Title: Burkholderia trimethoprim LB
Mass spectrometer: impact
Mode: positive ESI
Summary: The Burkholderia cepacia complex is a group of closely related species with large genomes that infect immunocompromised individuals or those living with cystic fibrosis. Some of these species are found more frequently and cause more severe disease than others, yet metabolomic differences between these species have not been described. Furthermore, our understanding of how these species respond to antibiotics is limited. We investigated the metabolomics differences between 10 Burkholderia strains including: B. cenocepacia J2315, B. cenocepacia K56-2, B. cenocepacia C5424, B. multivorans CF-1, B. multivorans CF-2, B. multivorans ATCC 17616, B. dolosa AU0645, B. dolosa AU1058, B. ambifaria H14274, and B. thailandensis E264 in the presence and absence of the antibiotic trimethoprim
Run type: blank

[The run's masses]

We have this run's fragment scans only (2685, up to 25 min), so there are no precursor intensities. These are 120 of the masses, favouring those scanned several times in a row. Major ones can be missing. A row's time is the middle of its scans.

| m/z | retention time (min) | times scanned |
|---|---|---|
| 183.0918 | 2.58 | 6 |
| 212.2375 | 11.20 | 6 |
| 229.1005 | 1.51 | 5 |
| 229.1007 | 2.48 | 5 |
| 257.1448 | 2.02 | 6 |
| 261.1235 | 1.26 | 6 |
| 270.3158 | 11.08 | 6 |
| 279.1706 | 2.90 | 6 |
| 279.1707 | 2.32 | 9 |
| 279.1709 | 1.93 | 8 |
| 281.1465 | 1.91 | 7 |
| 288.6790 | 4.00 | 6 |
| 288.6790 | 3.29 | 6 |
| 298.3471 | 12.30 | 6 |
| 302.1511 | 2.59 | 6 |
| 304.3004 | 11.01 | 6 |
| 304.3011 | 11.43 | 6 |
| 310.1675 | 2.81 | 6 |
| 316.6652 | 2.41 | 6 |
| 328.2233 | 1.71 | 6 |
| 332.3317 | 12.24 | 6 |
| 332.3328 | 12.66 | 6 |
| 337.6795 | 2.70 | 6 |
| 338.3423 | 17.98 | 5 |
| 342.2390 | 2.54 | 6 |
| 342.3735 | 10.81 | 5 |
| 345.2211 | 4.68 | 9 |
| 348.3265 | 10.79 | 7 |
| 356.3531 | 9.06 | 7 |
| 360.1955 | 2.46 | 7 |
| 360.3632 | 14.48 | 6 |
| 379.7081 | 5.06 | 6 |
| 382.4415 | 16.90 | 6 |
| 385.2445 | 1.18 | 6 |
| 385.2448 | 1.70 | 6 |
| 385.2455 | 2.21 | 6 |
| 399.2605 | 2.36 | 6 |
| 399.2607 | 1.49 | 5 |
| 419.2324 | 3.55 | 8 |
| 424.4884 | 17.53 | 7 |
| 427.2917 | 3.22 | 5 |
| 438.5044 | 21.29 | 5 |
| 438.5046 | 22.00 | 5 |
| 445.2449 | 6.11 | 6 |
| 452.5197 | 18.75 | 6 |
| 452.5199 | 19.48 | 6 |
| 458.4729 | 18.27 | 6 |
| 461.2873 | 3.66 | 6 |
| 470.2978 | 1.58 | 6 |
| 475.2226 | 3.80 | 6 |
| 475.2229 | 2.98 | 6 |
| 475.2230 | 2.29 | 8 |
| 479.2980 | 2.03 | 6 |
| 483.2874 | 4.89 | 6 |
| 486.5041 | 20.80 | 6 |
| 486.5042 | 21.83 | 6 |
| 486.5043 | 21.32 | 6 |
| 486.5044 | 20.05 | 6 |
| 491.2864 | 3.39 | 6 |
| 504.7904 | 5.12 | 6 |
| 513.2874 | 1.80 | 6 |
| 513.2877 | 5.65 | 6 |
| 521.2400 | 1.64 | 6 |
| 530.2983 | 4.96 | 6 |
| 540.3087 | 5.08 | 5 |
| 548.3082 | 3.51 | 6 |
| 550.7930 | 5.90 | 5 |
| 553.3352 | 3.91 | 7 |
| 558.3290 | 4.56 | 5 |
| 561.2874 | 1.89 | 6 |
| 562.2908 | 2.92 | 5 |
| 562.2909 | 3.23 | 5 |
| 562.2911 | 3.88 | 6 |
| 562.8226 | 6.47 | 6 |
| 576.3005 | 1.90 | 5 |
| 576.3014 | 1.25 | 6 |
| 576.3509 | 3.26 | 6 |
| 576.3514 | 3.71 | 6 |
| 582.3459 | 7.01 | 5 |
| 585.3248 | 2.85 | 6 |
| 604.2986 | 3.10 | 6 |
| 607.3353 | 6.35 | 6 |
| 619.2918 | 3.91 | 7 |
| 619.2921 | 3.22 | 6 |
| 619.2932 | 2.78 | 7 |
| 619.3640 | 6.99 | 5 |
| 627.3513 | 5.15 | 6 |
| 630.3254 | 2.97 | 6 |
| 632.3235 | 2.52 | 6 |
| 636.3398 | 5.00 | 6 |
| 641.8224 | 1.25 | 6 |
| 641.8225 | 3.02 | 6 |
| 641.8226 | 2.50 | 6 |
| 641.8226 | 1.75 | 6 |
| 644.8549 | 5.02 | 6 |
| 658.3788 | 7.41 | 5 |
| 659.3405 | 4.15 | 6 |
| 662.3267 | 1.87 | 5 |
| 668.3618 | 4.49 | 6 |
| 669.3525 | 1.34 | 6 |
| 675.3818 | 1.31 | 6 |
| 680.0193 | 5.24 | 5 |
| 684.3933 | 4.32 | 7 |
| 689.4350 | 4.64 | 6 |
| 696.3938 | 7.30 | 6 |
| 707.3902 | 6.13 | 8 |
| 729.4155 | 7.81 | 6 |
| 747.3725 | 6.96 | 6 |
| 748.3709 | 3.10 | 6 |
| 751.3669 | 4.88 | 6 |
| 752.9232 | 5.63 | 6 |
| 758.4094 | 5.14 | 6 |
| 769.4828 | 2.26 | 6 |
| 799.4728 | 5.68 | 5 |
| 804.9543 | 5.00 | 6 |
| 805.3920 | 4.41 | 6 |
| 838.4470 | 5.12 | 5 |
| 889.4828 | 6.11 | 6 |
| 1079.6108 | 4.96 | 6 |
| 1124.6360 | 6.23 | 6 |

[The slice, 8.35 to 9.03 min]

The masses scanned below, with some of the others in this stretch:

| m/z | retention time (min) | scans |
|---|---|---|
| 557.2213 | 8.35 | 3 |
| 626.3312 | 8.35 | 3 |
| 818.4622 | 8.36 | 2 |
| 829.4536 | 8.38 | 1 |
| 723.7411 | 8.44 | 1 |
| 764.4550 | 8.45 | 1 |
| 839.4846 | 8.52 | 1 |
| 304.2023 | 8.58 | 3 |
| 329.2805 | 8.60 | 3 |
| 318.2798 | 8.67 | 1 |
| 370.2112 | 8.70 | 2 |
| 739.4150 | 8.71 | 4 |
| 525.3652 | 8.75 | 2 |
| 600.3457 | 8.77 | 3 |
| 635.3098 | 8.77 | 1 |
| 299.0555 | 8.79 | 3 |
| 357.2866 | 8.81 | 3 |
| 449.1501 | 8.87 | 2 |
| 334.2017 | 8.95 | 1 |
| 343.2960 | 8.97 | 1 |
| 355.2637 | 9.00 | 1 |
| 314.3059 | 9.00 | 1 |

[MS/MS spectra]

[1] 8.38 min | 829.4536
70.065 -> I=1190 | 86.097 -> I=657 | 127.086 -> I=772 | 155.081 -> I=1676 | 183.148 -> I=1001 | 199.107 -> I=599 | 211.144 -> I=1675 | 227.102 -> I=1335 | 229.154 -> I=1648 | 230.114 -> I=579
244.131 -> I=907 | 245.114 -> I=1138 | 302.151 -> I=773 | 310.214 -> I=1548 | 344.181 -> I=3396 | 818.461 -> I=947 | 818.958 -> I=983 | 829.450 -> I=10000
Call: Low-mass fragments fit 155.081 C7H11N2O2+, 127.086 C6H11N2O+, 86.097 C5H12N+, 70.065 C4H8N+.

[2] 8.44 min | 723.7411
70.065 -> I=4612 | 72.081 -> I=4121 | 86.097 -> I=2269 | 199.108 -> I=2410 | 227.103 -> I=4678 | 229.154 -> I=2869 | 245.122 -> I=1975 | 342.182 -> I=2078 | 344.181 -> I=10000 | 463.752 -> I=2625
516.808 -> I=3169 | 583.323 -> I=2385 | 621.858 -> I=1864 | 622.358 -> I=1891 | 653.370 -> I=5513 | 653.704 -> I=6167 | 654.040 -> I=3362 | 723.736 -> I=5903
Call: Low-mass fragments fit 86.097 C5H12N+, 72.081 C4H10N+, 70.065 C4H8N+.

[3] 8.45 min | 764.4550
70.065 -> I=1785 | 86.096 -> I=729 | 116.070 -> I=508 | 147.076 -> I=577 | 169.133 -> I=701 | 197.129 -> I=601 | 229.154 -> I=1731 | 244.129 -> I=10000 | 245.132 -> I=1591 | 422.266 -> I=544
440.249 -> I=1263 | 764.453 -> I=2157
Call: Best ion formula, uncertain: C37H62N7O10+.
Peaks: 70.065: C4H8N+ | 86.096: C5H12N+ | 116.070: C5H10NO2+ | 147.076: C5H11N2O3+ | 169.133: C9H17N2O+ | 197.129: C10H17N2O2+ | 229.154: C11H21N2O3+ | 764.453: C37H62N7O10+ precursor

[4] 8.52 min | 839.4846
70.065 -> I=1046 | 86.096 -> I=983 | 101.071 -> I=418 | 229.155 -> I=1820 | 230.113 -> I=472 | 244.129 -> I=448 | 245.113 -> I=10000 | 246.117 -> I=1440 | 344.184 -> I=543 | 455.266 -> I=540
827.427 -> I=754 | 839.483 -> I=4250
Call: Low-mass fragments fit 86.096 C5H12N+, 70.065 C4H8N+.

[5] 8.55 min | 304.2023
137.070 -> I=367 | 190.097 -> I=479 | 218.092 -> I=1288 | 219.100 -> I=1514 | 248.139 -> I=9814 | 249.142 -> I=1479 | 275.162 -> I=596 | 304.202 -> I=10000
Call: C17H26N3O2+; most likely C17H25N3O2 as [M+H]+. No structure assigned.
Peaks: 190.097: C10H12N3O+ (loss of C7H14O) | 218.092: C11H12N3O2+ (loss of C6H14) | 219.100: C11H13N3O2+• | 248.139: C13H18N3O2+ (loss of C4H8) | 304.202: C17H26N3O2+ precursor

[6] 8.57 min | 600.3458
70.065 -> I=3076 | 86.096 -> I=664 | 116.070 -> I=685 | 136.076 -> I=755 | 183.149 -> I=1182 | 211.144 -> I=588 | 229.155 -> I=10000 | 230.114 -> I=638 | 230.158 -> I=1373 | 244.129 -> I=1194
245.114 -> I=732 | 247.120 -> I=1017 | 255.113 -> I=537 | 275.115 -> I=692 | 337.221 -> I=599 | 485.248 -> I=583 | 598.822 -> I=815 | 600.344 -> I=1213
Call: Low-mass fragments fit 116.070 C5H10NO2+, 86.096 C5H12N+, 70.065 C4H8N+.

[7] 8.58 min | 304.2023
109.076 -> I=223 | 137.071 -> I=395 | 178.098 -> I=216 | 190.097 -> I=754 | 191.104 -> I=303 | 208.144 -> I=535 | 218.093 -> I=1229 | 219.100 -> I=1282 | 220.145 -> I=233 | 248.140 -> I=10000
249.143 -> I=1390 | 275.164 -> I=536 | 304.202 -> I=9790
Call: C17H26N3O2+; most likely C17H25N3O2 as [M+H]+. No structure assigned.
Peaks: 190.097: C10H12N3O+ (loss of C7H14O) | 208.144: C11H18N3O+ (loss of C6H8O) | 218.093: C11H12N3O2+ (loss of C6H14) | 219.100: C11H13N3O2+• | 248.140: C13H18N3O2+ (loss of C4H8) | 304.202: C17H26N3O2+ precursor

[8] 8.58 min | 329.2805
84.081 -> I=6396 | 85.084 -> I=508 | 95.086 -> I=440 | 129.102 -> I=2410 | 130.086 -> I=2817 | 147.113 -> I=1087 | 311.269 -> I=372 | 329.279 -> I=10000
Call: Tentatively Lauroyl Lysine, CCCCCCCCCCCC(=O)NCCCCC(N)C(=O)O or a related isomer (C18H36N2O3, [M+H]+). Likely class: Carboxylic acids and derivatives.
Peaks: 84.081: C5H10N+ | 95.086: C7H11+ | 129.102: C6H13N2O+ | 130.086: C6H12NO2+ (loss of C12H25NO) | 147.113: C6H15N2O2+ (loss of C12H22O) | 311.269: C18H35N2O2+ (loss of H2O) | 329.279: C18H37N2O3+ precursor

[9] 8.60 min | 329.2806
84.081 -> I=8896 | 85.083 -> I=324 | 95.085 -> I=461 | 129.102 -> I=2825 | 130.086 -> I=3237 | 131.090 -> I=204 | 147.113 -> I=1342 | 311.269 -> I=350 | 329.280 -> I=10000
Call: Tentatively Lauroyl Lysine, CCCCCCCCCCCC(=O)NCCCCC(N)C(=O)O or a related isomer (C18H36N2O3, [M+H]+). Likely class: Carboxylic acids and derivatives.
Peaks: 84.081: C5H10N+ | 95.085: C7H11+ | 129.102: C6H13N2O+ | 130.086: C6H12NO2+ (loss of C12H25NO) | 147.113: C6H15N2O2+ (loss of C12H22O) | 329.280: C18H37N2O3+ precursor

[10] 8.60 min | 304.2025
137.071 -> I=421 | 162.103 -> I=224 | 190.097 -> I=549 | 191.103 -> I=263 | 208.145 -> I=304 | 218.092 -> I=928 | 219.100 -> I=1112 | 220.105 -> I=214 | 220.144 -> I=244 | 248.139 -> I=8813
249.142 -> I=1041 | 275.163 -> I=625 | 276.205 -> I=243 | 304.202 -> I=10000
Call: C17H26N3O2+; most likely C17H25N3O2 as [M+H]+. No structure assigned.
Peaks: 137.071: C7H9N2O+ (loss of C10H17NO) | 190.097: C10H12N3O+ (loss of C7H14O) | 218.092: C11H12N3O2+ (loss of C6H14) | 219.100: C11H13N3O2+• | 248.139: C13H18N3O2+ (loss of C4H8) | 304.202: C17H26N3O2+ precursor

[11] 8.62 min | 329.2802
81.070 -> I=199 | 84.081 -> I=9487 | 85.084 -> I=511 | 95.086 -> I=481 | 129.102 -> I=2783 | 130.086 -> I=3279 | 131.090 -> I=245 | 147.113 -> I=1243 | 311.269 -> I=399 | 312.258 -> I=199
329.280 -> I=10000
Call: Tentatively Lauroyl Lysine, CCCCCCCCCCCC(=O)NCCCCC(N)C(=O)O or a related isomer (C18H36N2O3, [M+H]+). Likely class: Carboxylic acids and derivatives.
Peaks: 84.081: C5H10N+ | 95.086: C7H11+ | 129.102: C6H13N2O+ | 130.086: C6H12NO2+ (loss of C12H25NO) | 147.113: C6H15N2O2+ (loss of C12H22O) | 311.269: C18H35N2O2+ (loss of H2O) | 329.280: C18H37N2O3+ precursor

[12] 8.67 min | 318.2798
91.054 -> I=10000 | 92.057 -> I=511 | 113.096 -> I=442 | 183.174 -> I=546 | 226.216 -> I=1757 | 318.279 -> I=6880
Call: The ion is C21H36NO+. Likely class: Benzene and substituted derivatives.
Peaks: 91.054: C7H7+ | 113.096: C7H13O+ | 183.174: C12H23O+ (loss of C9H13N) | 226.216: C14H28NO+ (loss of C7H8) | 318.279: C21H36NO+ precursor

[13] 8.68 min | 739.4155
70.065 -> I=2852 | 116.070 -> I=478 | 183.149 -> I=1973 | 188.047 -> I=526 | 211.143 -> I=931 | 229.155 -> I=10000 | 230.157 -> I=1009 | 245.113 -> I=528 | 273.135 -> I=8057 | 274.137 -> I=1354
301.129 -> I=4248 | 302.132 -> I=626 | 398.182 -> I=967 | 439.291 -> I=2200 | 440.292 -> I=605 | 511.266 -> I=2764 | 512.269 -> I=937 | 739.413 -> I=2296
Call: C37H55N8O8+; most likely C37H54N8O8 as [M+H]+. No structure assigned. Likely class: Carboxylic acids and derivatives.
Peaks: 70.065: C4H8N+ | 116.070: C5H10NO2+ | 211.143: C11H19N2O2+ | 229.155: C11H21N2O3+ | 245.113: C10H17N2O5+ | 273.135: C14H17N4O2+ | 511.266: C26H35N6O5+ | 739.413: C37H55N8O8+ precursor

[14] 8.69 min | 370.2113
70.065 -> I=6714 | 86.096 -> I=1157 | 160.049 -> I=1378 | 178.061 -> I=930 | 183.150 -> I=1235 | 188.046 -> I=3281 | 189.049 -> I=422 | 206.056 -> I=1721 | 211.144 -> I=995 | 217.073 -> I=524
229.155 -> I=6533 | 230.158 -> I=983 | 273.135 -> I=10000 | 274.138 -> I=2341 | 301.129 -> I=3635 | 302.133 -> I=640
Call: Low-mass fragments fit 86.096 C5H12N+, 70.065 C4H8N+.

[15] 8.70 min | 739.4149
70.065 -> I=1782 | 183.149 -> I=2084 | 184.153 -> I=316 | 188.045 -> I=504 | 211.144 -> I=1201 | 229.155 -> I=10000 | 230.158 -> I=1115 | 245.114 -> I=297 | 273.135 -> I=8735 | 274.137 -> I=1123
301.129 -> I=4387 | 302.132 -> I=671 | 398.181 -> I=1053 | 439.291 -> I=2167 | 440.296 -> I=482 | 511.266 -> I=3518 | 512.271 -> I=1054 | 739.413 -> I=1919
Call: C37H55N8O8+; most likely C37H54N8O8 as [M+H]+. No structure assigned. Likely class: Carboxylic acids and derivatives.
Peaks: 70.065: C4H8N+ | 188.045: C9H6N3O2+ | 211.144: C11H19N2O2+ | 229.155: C11H21N2O3+ | 273.135: C14H17N4O2+ | 511.266: C26H35N6O5+ | 739.413: C37H55N8O8+ precursor

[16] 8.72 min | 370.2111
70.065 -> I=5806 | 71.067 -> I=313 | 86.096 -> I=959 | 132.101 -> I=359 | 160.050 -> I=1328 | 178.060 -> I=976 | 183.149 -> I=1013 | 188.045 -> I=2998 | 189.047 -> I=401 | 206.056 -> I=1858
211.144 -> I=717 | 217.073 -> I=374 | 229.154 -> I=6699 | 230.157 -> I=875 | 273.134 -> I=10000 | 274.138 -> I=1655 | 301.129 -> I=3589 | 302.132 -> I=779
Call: Low-mass fragments fit 86.096 C5H12N+, 70.065 C4H8N+.

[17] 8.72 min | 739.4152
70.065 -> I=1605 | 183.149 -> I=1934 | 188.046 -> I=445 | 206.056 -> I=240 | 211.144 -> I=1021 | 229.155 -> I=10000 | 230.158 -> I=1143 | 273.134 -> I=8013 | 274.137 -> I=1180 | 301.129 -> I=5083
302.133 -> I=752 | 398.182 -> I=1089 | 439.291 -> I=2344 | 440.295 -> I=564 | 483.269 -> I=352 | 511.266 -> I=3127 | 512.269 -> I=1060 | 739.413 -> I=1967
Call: C37H55N8O8+; most likely C37H54N8O8 as [M+H]+. No structure assigned. Likely class: Carboxylic acids and derivatives.
Peaks: 70.065: C4H8N+ | 188.046: C9H6N3O2+ | 211.144: C11H19N2O2+ | 229.155: C11H21N2O3+ | 273.134: C14H17N4O2+ | 511.266: C26H35N6O5+ | 739.413: C37H55N8O8+ precursor

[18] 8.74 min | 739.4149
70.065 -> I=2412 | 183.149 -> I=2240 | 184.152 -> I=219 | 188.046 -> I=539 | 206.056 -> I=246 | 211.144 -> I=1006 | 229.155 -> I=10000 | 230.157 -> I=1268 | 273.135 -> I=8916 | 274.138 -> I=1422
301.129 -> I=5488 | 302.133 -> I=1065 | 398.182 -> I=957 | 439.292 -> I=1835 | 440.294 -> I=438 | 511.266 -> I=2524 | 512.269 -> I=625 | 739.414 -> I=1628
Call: C37H55N8O8+; most likely C37H54N8O8 as [M+H]+. No structure assigned. Likely class: Carboxylic acids and derivatives.
Peaks: 70.065: C4H8N+ | 188.046: C9H6N3O2+ | 211.144: C11H19N2O2+ | 229.155: C11H21N2O3+ | 273.135: C14H17N4O2+ | 301.129: C15H17N4O3+ | 398.182: C20H24N5O4+ | 511.266: C26H35N6O5+ | 739.414: C37H55N8O8+ precursor

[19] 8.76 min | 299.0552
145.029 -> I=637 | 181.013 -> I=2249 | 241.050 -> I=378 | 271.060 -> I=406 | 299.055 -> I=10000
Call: C16H11O6+; most likely C16H10O6 as [M+H]+. No structure assigned. Likely class: Flavonoids.
Peaks: 145.029: C9H5O2+ (loss of C7H6O4) | 181.013: C8H5O5+ (loss of C8H6O) | 241.050: C14H9O4+ (loss of C2H2O2) | 271.060: C15H11O5+ (loss of CO) | 299.055: C16H11O6+ precursor
Structure candidates for C16H10O6 [M+H]+, most likely first: Irilone, O=c1c(-c2ccc(O)cc2)coc2cc3c(c(O)c12)OCO3: 33% | Irisone B, O=c1c(-c2ccccc2O)coc2cc3c(c(O)c12)OCO3: 15% | O=Cc1c(O)cc(O)c2c(=O)cc(-c3ccc(O)cc3)oc12: 12% | Kanzakiflavone 2, O=c1cc(-c2ccc(O)cc2)oc2cc3c(c(O)c12)OCO3: 6% | 8,9-dihydroxy-7-phenyl-[1,3]dioxolo[4,5-g]chromen-6-one, O=c1oc2cc3c(c(O)c2c(O)c1-c1ccccc1)OCO3: 4% | other: 30%

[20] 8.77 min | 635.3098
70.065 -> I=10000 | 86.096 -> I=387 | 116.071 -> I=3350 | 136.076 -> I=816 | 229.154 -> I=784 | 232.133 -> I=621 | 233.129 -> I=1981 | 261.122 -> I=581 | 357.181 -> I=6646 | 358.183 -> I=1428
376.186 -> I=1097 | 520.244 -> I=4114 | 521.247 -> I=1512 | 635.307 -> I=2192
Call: C34H43N4O8+; most likely C34H42N4O8 as [M+H]+. No structure assigned.
Peaks: 70.065: C4H8N+ | 116.071: C5H10NO2+ | 136.076: C8H10NO+ | 229.154: C11H21N2O3+ | 232.133: C14H18NO2+ | 233.129: C13H17N2O2+ | 261.122: C14H17N2O3+ | 357.181: C20H25N2O4+ | 376.186: C19H26N3O5+ | 520.244: C29H34N3O6+ (loss of C5H9NO2) | 635.307: C34H43N4O8+ precursor

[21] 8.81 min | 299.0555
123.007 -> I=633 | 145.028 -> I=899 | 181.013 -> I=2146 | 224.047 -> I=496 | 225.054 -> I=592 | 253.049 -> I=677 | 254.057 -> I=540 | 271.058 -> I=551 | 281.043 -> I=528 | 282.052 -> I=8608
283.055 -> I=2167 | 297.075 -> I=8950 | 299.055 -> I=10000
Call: C16H11O6+; most likely C16H10O6 as [M+H]+. No structure assigned.
Peaks: 145.028: C9H5O2+ (loss of C7H6O4) | 181.013: C8H5O5+ (loss of C8H6O) | 225.054: C14H9O3+ (loss of C2H2O3) | 253.049: C15H9O4+ (loss of CH2O2) | 281.043: C16H9O5+ (loss of H2O) | 282.052: C16H10O5+• | 299.055: C16H11O6+ precursor
Structure candidates for C16H10O6 [M+H]+, most likely first: Irisone B, O=c1c(-c2ccccc2O)coc2cc3c(c(O)c12)OCO3: 27% | Irilone, O=c1c(-c2ccc(O)cc2)coc2cc3c(c(O)c12)OCO3: 10% | O=c1cc(-c2ccccc2O)oc2cc3c(c(O)c12)OCO3 (in silico): 6% | other: 57%

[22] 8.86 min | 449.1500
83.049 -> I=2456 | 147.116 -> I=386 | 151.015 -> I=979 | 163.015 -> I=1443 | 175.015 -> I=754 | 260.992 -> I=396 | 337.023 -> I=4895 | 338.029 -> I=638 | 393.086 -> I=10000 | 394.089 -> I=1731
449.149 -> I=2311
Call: [M+H]+ of C19H30O8P2; best candidate, uncertain: CC(C)(C)c1ccc(OP2(=O)OCC3(COP(=O)(O)OC3)CO2)c(C(C)(C)C)c1.
Peaks: 83.049: C5H7O+ | 151.015: C4H8O4P+ | 163.015: C5H8O4P+ | 175.015: C6H8O4P+ | 337.023: C11H15O8P2+ (loss of C8H16) | 393.086: C15H23O8P2+ (loss of C4H8) | 449.149: C19H31O8P2+ precursor
Structure candidates for C19H30O8P2 [M+H]+, most likely first: CC(C)(C)c1ccc(OP2(=O)OCC3(COP(=O)(O)OC3)CO2)c(C(C)(C)C)c1: 55% | other: 45%

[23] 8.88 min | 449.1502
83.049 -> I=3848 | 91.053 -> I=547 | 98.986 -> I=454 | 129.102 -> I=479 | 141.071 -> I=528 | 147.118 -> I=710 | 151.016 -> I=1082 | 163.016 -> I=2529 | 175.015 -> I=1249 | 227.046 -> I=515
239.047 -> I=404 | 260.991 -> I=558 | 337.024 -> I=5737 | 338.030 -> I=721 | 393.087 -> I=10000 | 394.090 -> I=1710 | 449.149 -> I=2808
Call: [M+H]+ of C19H30O8P2; best candidate, uncertain: CC(C)(C)c1ccc(OP2(=O)OCC3(COP(=O)(O)OC3)CO2)c(C(C)(C)C)c1.
Peaks: 83.049: C5H7O+ | 91.053: C7H7+ | 147.118: C11H15+ | 151.016: C4H8O4P+ | 163.016: C5H8O4P+ | 175.015: C6H8O4P+ | 227.046: C10H12O4P+ | 239.047: C11H12O4P+ | 260.991: C5H11O8P2+ (loss of C14H20) | 337.024: C11H15O8P2+ (loss of C8H16) | 393.087: C15H23O8P2+ (loss of C4H8) | 449.149: C19H31O8P2+ precursor
Structure candidates for C19H30O8P2 [M+H]+, most likely first: CC(C)(C)c1ccc(OP2(=O)OCC3(COP(=O)(O)OC3)CO2)c(C(C)(C)C)c1: 55% | other: 45%

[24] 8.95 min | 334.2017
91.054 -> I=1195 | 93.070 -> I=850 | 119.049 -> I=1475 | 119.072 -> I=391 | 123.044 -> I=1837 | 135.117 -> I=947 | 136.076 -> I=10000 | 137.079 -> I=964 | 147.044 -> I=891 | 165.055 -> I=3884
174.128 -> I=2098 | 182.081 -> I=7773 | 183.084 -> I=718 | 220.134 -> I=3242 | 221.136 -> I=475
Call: C19H28NO4+; most likely C19H27NO4 as [M+H]+. No structure assigned. Likely class: Carboxylic acids and derivatives.
Peaks: 91.054: C7H7+ | 93.070: C7H9+ | 119.049: C8H7O+ | 123.044: C7H7O2+ | 135.117: C10H15+ (loss of C9H13NO4) | 136.076: C8H10NO+ (loss of C11H18O3) | 147.044: C9H7O2+ (loss of C10H21NO2) | 165.055: C9H9O3+ (loss of C10H19NO) | 174.128: C12H16N+ (loss of C7H12O4) | 182.081: C9H12NO3+ (loss of C10H16O) | 220.134: C13H18NO2+ (loss of C6H10O2)

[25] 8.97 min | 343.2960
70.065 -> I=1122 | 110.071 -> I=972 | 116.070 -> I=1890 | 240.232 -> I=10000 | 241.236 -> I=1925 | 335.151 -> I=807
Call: The ion is C19H39N2O3+. Likely class: Carboxylic acids and derivatives.
Peaks: 70.065: C4H8N+ | 116.070: C5H10NO2+ | 240.232: C15H30NO+ (loss of C4H9NO2)

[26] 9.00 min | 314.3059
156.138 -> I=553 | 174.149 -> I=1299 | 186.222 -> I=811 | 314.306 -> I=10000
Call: C19H40NO2+; most likely C19H40NO2 as [M]+. No structure assigned. Likely class: Fatty Acyls.
Peaks: 156.138: C9H18NO+ (loss of C10H22O) | 174.149: C9H20NO2+ (loss of C10H20) | 186.222: C12H28N+ (loss of C7H12O2) | 314.306: C19H40NO2+ precursor
Structure candidates for C19H40NO2 [M]+, most likely first: CCCCCCCCCC[N+](C)(C)CCCCCCC(=O)O (in silico): 21% | other: 79%

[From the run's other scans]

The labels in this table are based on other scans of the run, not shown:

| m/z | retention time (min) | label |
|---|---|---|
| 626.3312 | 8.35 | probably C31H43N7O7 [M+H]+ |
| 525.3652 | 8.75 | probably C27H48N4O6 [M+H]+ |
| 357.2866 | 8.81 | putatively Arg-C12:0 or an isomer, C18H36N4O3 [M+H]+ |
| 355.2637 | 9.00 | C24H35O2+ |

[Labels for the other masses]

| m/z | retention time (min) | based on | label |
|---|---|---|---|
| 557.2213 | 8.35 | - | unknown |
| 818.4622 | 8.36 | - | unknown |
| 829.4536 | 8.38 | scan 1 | unknown |
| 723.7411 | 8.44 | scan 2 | unknown |
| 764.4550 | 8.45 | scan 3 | tentatively C37H62N7O10+ |
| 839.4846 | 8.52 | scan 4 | unknown |
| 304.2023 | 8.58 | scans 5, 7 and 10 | probably C17H25N3O2 [M+H]+ |
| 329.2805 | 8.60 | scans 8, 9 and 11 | tentatively Lauroyl Lysine or an isomer, C18H36N2O3 [M+H]+ |
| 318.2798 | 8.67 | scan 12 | C21H36NO+ |
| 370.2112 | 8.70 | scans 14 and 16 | unknown |
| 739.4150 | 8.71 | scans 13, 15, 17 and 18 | probably C37H54N8O8 [M+H]+ |
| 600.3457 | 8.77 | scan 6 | unknown |
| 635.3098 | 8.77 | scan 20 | probably C34H42N4O8 [M+H]+ |
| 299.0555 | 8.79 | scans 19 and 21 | probably C16H10O6 [M+H]+ |
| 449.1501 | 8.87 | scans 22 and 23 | tentatively CC(C)(C)c1ccc(OP2(=O)OCC3(COP(=O)(O)OC3)CO2)c(C(C)(C)C)c1, C19H30O8P2 [M+H]+, usually a lab contaminant |
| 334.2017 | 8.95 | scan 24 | probably C19H27NO4 [M+H]+ |
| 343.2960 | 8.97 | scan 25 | C19H39N2O3+ |
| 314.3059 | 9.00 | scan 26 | probably C19H40NO2 [M]+ |